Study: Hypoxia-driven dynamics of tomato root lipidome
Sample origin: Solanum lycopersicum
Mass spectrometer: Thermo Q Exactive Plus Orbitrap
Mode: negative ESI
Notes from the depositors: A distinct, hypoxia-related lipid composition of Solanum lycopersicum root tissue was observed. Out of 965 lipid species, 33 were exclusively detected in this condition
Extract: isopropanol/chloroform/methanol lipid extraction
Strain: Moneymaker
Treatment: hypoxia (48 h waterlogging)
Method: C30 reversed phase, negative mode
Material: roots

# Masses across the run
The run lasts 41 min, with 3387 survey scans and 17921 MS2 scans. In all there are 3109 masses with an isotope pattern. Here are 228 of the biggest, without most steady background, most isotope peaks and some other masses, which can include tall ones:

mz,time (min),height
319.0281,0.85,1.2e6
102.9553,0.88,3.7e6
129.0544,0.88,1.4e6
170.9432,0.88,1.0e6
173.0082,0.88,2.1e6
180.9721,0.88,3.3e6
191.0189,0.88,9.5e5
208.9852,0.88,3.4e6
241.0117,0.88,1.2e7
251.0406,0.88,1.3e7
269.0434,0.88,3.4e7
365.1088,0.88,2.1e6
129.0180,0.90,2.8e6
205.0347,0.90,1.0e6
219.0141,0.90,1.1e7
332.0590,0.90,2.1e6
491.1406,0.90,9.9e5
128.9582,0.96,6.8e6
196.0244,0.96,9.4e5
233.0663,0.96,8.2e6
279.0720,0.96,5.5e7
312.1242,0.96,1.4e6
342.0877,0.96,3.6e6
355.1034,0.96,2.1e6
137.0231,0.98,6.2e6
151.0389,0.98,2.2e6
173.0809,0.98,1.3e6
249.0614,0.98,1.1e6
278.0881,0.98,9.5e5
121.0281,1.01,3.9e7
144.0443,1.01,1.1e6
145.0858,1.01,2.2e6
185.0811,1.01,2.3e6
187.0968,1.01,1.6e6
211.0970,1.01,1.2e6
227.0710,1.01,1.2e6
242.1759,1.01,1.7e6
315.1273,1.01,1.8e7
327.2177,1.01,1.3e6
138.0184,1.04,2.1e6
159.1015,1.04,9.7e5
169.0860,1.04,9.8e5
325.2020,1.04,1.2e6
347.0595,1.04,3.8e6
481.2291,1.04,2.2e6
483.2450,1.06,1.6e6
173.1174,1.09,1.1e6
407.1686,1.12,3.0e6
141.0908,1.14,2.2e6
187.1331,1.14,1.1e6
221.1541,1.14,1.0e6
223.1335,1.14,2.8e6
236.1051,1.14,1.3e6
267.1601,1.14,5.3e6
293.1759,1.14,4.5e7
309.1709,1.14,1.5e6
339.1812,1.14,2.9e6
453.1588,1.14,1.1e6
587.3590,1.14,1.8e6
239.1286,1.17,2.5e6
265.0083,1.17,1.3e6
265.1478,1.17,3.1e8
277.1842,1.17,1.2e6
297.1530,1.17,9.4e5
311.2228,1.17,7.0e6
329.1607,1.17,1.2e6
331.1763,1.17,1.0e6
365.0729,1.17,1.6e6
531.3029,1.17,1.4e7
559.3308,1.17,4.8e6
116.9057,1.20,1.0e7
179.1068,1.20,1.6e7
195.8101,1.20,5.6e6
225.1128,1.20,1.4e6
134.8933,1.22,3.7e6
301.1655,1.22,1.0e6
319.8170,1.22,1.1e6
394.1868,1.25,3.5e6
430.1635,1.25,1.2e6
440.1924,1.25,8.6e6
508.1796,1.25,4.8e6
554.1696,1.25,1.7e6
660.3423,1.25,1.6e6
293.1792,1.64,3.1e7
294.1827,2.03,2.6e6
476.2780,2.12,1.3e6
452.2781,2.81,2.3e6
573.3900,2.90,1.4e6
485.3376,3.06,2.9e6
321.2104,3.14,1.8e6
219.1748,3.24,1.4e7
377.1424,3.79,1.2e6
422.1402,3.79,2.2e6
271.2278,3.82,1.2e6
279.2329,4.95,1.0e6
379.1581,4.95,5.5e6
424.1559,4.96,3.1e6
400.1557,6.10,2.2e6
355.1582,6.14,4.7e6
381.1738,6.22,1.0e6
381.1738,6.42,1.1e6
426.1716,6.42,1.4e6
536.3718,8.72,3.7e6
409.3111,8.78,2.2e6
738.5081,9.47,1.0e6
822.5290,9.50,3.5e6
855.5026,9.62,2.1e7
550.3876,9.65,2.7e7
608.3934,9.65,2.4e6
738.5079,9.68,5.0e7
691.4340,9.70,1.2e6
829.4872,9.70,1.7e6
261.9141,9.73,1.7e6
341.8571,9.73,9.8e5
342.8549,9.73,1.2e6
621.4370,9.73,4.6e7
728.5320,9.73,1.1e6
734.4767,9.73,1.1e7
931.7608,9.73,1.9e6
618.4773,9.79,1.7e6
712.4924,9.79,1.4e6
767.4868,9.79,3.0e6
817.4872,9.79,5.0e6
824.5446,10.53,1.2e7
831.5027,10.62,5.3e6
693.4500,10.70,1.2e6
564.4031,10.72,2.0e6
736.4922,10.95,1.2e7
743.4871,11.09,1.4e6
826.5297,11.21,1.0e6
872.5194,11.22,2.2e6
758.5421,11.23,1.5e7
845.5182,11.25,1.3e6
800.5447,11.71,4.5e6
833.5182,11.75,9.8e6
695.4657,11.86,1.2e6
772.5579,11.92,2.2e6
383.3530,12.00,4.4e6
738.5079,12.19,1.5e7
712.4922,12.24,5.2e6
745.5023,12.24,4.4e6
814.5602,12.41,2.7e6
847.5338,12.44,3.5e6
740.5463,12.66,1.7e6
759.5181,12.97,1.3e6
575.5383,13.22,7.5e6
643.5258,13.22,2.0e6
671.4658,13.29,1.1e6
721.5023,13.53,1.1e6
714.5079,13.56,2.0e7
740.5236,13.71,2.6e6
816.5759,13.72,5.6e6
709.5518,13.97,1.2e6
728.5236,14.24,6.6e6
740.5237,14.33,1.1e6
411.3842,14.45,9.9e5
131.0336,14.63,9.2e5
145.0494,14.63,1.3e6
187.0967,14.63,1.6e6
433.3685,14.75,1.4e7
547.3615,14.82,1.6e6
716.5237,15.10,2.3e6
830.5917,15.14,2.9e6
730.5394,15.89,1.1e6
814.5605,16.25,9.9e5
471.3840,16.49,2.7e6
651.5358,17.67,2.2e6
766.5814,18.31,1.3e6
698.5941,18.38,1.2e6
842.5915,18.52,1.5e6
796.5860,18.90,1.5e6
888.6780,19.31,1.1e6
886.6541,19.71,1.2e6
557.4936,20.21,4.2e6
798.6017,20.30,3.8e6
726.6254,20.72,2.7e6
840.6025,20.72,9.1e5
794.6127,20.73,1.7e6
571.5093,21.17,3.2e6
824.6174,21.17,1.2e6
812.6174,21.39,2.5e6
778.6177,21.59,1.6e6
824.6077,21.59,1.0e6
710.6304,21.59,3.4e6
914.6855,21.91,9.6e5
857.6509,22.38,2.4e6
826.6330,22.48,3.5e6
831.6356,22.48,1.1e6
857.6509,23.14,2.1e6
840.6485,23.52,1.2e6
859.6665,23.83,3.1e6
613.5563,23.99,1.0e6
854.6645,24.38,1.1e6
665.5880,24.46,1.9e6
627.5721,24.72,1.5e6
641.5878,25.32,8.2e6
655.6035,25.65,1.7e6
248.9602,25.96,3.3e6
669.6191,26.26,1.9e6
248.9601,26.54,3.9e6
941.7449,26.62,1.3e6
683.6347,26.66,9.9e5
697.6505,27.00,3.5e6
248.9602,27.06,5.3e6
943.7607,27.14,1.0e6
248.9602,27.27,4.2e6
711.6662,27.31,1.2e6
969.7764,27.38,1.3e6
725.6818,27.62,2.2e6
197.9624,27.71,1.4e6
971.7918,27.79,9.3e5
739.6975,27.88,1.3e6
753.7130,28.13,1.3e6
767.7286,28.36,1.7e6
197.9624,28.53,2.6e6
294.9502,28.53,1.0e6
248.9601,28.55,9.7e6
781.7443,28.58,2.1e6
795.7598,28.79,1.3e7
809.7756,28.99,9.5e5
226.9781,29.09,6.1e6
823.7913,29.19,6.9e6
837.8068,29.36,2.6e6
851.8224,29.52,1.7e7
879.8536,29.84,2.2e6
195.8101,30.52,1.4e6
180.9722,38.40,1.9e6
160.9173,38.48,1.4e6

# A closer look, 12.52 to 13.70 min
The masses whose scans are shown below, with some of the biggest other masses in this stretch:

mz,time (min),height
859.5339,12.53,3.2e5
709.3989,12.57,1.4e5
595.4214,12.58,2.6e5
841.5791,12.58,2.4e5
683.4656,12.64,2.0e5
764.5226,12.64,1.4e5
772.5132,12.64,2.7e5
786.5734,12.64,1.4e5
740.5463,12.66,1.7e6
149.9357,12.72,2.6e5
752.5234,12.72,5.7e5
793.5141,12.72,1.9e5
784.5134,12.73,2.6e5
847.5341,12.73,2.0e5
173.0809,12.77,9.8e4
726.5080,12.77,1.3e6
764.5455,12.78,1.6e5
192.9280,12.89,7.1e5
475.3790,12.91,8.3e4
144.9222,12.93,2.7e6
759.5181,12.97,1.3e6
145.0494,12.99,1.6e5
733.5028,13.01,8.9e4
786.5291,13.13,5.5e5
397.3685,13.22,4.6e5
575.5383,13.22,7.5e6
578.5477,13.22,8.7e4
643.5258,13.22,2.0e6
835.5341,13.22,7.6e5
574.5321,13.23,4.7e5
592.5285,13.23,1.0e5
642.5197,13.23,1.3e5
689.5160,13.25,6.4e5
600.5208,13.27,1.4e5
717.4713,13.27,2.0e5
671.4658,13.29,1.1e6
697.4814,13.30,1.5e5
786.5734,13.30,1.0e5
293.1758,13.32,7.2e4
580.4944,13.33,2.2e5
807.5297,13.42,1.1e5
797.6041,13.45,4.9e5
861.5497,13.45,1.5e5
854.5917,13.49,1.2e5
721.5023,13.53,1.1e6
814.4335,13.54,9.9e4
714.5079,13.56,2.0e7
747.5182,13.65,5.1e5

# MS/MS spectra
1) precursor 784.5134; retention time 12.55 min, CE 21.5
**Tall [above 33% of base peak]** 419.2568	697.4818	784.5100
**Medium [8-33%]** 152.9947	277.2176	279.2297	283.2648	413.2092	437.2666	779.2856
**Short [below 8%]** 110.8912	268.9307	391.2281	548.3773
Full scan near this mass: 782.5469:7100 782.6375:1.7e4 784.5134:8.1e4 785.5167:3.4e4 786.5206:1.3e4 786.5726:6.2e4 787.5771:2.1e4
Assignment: phosphatidylserine; PS 18:0_18:3; C42H76NO10P; [M-H]-. Chain lengths come from the fragments; sn-positions and double-bond positions are open.
Peaks:
m/z 152.9947 C3H6O5P-
m/z 277.2176 C18H29O2-
m/z 283.2648 C18H35O2-
m/z 391.2281 C26H31O3-
m/z 413.2092 C21H34O6P-
m/z 419.2568 C21H40O6P-
m/z 437.2666 C21H42O7P-
m/z 697.4818 C39H70O8P-
m/z 784.5100 precursor

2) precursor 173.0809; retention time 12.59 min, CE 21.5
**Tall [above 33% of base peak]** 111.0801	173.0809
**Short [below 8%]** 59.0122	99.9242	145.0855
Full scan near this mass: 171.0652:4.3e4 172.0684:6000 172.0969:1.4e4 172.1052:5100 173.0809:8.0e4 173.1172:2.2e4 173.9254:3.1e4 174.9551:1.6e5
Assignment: Reads as inorganic or metal-containing ion. A better scan would help confirm this.

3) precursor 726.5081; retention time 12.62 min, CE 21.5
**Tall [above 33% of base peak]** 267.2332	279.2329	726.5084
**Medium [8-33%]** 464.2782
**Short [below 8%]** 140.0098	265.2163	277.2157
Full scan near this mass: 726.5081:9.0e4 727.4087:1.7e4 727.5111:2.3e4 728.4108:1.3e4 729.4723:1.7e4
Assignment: Ion C40H73NO8P-, likely [M-H]- of C40H74NO8P; structure open. Likely class: Glycerophospholipids.
Peaks:
m/z 265.2163 C17H29O2-
m/z 267.2332 C17H31O2-
m/z 279.2329 C18H31O2-
m/z 464.2782 C22H43NO7P-
m/z 726.5084 precursor

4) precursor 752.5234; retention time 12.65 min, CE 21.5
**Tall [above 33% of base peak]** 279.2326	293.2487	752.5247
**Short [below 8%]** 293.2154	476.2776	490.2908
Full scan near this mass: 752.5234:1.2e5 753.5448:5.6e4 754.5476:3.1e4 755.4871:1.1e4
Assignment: Ion C42H75NO8P-, likely [M-H]- of C42H76NO8P; structure open. Likely class: Glycerophospholipids.
Peaks:
m/z 279.2326 C18H31O2-
m/z 293.2487 C19H33O2-
m/z 476.2776 C23H43NO7P-
m/z 752.5247 precursor

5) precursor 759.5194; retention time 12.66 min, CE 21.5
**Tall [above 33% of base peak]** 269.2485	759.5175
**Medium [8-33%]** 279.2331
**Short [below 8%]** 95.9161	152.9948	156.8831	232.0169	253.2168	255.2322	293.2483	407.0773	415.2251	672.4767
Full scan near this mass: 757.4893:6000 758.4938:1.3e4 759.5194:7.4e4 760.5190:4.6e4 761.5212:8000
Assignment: PG 17:0_18:2, C41H77O10P, [M-H]-; phosphatidylglycerol (or its isomer BMP) by its class-specific fragments. Chain lengths come from the fragments; sn-positions and double-bond positions are open.
Peaks:
m/z 152.9948 C3H6O5P-
m/z 253.2168 C16H29O2-
m/z 255.2322 C16H31O2-
m/z 269.2485 C17H33O2-
m/z 279.2331 C18H31O2-
m/z 293.2483 C19H33O2-
m/z 415.2251 C21H36O6P-
m/z 759.5175 precursor

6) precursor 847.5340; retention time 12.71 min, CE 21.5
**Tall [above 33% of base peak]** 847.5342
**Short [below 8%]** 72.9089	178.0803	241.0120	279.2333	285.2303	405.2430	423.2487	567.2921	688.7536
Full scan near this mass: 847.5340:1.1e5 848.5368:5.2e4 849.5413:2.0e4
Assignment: Ion C44H80O13P-, likely [M-H]- of C44H81O13P; structure open. Likely class: Glycerophospholipids.
Peaks:
m/z 241.0120 C6H10O8P-
m/z 279.2333 C18H31O2-
m/z 405.2430 C27H33O3-
m/z 567.2921 C26H48O11P-
m/z 847.5342 precursor

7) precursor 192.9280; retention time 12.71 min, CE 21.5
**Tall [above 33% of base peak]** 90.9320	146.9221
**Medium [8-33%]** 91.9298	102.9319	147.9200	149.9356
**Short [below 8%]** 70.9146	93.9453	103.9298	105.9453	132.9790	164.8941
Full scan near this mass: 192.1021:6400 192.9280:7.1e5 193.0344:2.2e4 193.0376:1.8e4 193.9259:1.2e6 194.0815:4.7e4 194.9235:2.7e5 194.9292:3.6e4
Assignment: Reads as inorganic or metal-containing ion.

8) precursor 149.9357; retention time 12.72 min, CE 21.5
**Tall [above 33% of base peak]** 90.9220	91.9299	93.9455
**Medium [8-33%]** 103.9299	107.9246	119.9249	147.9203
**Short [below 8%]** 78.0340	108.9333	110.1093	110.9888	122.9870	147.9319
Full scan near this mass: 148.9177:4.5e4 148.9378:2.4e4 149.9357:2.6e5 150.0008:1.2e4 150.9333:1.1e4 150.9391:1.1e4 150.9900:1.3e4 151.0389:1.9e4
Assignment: Reads as inorganic or metal-containing ion.

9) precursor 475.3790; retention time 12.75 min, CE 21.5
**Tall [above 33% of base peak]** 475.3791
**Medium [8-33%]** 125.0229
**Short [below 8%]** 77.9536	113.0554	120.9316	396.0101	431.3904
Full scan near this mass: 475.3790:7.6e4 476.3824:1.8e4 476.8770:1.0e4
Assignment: Tentative composition C30H51O4-.

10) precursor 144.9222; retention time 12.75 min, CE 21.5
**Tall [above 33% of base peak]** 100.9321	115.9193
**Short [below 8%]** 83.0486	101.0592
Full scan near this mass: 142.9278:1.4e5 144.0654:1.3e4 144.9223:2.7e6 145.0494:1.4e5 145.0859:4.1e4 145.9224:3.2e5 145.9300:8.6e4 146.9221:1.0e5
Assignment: Reads as inorganic or metal-containing ion.

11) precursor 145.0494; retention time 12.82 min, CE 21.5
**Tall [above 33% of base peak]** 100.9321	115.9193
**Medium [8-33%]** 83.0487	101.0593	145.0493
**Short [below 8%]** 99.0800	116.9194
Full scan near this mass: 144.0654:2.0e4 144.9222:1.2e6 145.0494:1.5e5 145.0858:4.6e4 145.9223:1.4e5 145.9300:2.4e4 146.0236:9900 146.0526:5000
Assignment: Reads as inorganic or metal-containing ion. The spectrum may be mixed.

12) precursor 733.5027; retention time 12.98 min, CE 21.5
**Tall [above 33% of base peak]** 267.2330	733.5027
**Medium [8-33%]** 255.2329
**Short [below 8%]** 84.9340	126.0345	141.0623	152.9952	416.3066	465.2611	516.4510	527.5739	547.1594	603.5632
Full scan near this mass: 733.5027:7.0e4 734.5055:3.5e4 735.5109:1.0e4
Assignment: PG 16:0_17:1, C39H75O10P, [M-H]-; phosphatidylglycerol (or its isomer BMP) by its class-specific fragments.
Peaks:
m/z 152.9952 C3H6O5P-
m/z 255.2329 C16H31O2-
m/z 267.2330 C17H31O2-
m/z 465.2611 C22H42O8P-
m/z 733.5027 precursor

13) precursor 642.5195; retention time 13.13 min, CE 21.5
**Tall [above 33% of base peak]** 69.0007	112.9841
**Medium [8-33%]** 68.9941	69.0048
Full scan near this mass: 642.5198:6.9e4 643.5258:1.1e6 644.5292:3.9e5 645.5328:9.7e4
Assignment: Reads as inorganic or metal-containing ion. A better scan would help confirm this.

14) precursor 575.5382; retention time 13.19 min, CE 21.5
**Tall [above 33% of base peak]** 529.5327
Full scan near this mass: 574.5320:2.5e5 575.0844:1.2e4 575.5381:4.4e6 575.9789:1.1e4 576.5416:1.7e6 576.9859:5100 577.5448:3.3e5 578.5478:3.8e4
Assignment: Reads as inorganic or metal-containing ion. A better scan would help confirm this.

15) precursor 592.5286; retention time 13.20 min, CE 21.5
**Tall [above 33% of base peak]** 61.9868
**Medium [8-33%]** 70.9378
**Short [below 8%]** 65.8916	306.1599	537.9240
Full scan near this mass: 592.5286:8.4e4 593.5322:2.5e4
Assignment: Reads as inorganic or metal-containing ion.

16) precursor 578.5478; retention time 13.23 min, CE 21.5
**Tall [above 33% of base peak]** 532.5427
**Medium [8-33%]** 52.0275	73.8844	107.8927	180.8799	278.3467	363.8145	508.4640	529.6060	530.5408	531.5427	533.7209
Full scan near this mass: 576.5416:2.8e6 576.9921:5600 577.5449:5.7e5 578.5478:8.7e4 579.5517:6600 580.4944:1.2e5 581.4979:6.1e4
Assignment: Reads as inorganic or metal-containing ion.

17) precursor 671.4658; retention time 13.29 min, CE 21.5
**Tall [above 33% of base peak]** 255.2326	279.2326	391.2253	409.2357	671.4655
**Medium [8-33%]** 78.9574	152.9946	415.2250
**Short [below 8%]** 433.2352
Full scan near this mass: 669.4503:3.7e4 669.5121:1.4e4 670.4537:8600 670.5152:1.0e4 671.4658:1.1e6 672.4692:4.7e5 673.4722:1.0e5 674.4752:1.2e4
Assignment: Fragments are those of a phosphatidic acid. Mass fits PA 16:0_18:2, C37H69O8P, as [M-H]-.
Peaks:
m/z 255.2326 C16H31O2-
m/z 279.2326 C18H31O2-
m/z 391.2253 C19H36O6P-
m/z 409.2357 C19H38O7P-
m/z 415.2250 C21H36O6P-
m/z 433.2352 C21H38O7P-
m/z 671.4655 precursor

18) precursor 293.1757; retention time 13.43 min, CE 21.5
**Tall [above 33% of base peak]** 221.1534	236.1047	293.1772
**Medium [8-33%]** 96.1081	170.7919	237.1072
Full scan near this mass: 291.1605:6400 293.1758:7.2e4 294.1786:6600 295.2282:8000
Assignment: Composition C17H25O4-; not identified further. A better scan would help confirm this.

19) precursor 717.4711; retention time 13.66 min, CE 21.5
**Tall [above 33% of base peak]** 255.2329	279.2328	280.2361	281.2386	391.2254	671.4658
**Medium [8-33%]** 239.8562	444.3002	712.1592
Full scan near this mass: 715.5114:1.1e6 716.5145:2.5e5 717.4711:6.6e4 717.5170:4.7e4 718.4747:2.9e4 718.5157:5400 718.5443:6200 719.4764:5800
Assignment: This mass peaks at the same time as that of scan 17, and the two masses fit one molecule, C37H69O8P, as [M-H]- there and [M+HCOO]- here. So this ion is probably C38H70O10P-.
Peaks:
m/z 255.2329 C16H31O2-
m/z 279.2328 C18H31O2-
m/z 391.2254 C19H36O6P-
m/z 671.4658 C37H68O8P-

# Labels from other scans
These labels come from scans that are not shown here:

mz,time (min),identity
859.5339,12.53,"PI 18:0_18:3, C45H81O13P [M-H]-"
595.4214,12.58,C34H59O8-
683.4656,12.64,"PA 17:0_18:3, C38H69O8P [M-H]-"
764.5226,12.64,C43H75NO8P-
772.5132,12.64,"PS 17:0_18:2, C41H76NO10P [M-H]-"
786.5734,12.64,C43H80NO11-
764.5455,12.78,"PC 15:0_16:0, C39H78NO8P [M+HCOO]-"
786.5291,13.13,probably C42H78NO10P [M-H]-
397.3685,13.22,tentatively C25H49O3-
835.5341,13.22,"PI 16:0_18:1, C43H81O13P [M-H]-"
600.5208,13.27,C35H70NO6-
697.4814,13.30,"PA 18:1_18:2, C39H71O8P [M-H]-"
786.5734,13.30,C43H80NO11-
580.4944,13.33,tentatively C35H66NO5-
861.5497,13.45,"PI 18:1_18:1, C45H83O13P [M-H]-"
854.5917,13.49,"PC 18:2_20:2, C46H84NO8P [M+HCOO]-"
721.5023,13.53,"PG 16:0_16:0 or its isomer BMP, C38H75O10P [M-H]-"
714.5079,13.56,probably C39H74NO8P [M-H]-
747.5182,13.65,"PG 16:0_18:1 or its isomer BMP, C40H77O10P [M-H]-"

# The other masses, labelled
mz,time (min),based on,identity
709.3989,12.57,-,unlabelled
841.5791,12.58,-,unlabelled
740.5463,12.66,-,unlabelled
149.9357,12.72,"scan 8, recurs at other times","probably an inorganic or metal-containing ion (perhaps background, or a peak's tail)"
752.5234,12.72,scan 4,probably C42H76NO8P [M-H]-
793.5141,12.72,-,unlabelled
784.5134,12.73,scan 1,"PS 18:0_18:3, C42H76NO10P [M-H]-"
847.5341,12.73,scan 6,probably C44H81O13P [M-H]-
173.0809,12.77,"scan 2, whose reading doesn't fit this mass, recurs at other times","unlabelled (perhaps background, or a peak's tail)"
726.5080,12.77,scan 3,probably C40H74NO8P [M-H]-
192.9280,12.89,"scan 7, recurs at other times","probably an inorganic or metal-containing ion (perhaps background, or a peak's tail)"
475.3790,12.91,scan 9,tentatively C30H51O4-
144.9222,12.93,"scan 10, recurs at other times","probably an inorganic or metal-containing ion (perhaps background, or a peak's tail)"
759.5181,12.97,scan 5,"PG 17:0_18:2 or its isomer BMP, C41H77O10P [M-H]-"
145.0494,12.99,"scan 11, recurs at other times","probably an inorganic or metal-containing ion (perhaps background, or a peak's tail)"
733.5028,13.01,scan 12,"PG 16:0_17:1 or its isomer BMP, C39H75O10P [M-H]-"
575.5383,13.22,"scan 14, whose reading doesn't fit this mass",unlabelled
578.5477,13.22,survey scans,probably an isotope peak of 575.5383
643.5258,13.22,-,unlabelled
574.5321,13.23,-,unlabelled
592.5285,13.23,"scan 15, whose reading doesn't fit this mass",unlabelled
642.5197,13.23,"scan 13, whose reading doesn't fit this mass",unlabelled
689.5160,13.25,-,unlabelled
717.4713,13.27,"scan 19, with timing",probably [M+HCOO]- of the molecule that gives 671.4658 (PA 16:0_18:2)
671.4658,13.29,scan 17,"PA 16:0_18:2, C37H69O8P [M-H]-"
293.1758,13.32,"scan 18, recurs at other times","probably C17H25O4- (perhaps background, or a peak's tail)"
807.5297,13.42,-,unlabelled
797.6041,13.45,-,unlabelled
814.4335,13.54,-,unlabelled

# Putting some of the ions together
- At 13.29 min, 2 masses probably come from one molecule, PA 16:0_18:2 (C37H69O8P): 671.4658 [M-H]- and 717.4713 [M+HCOO]-.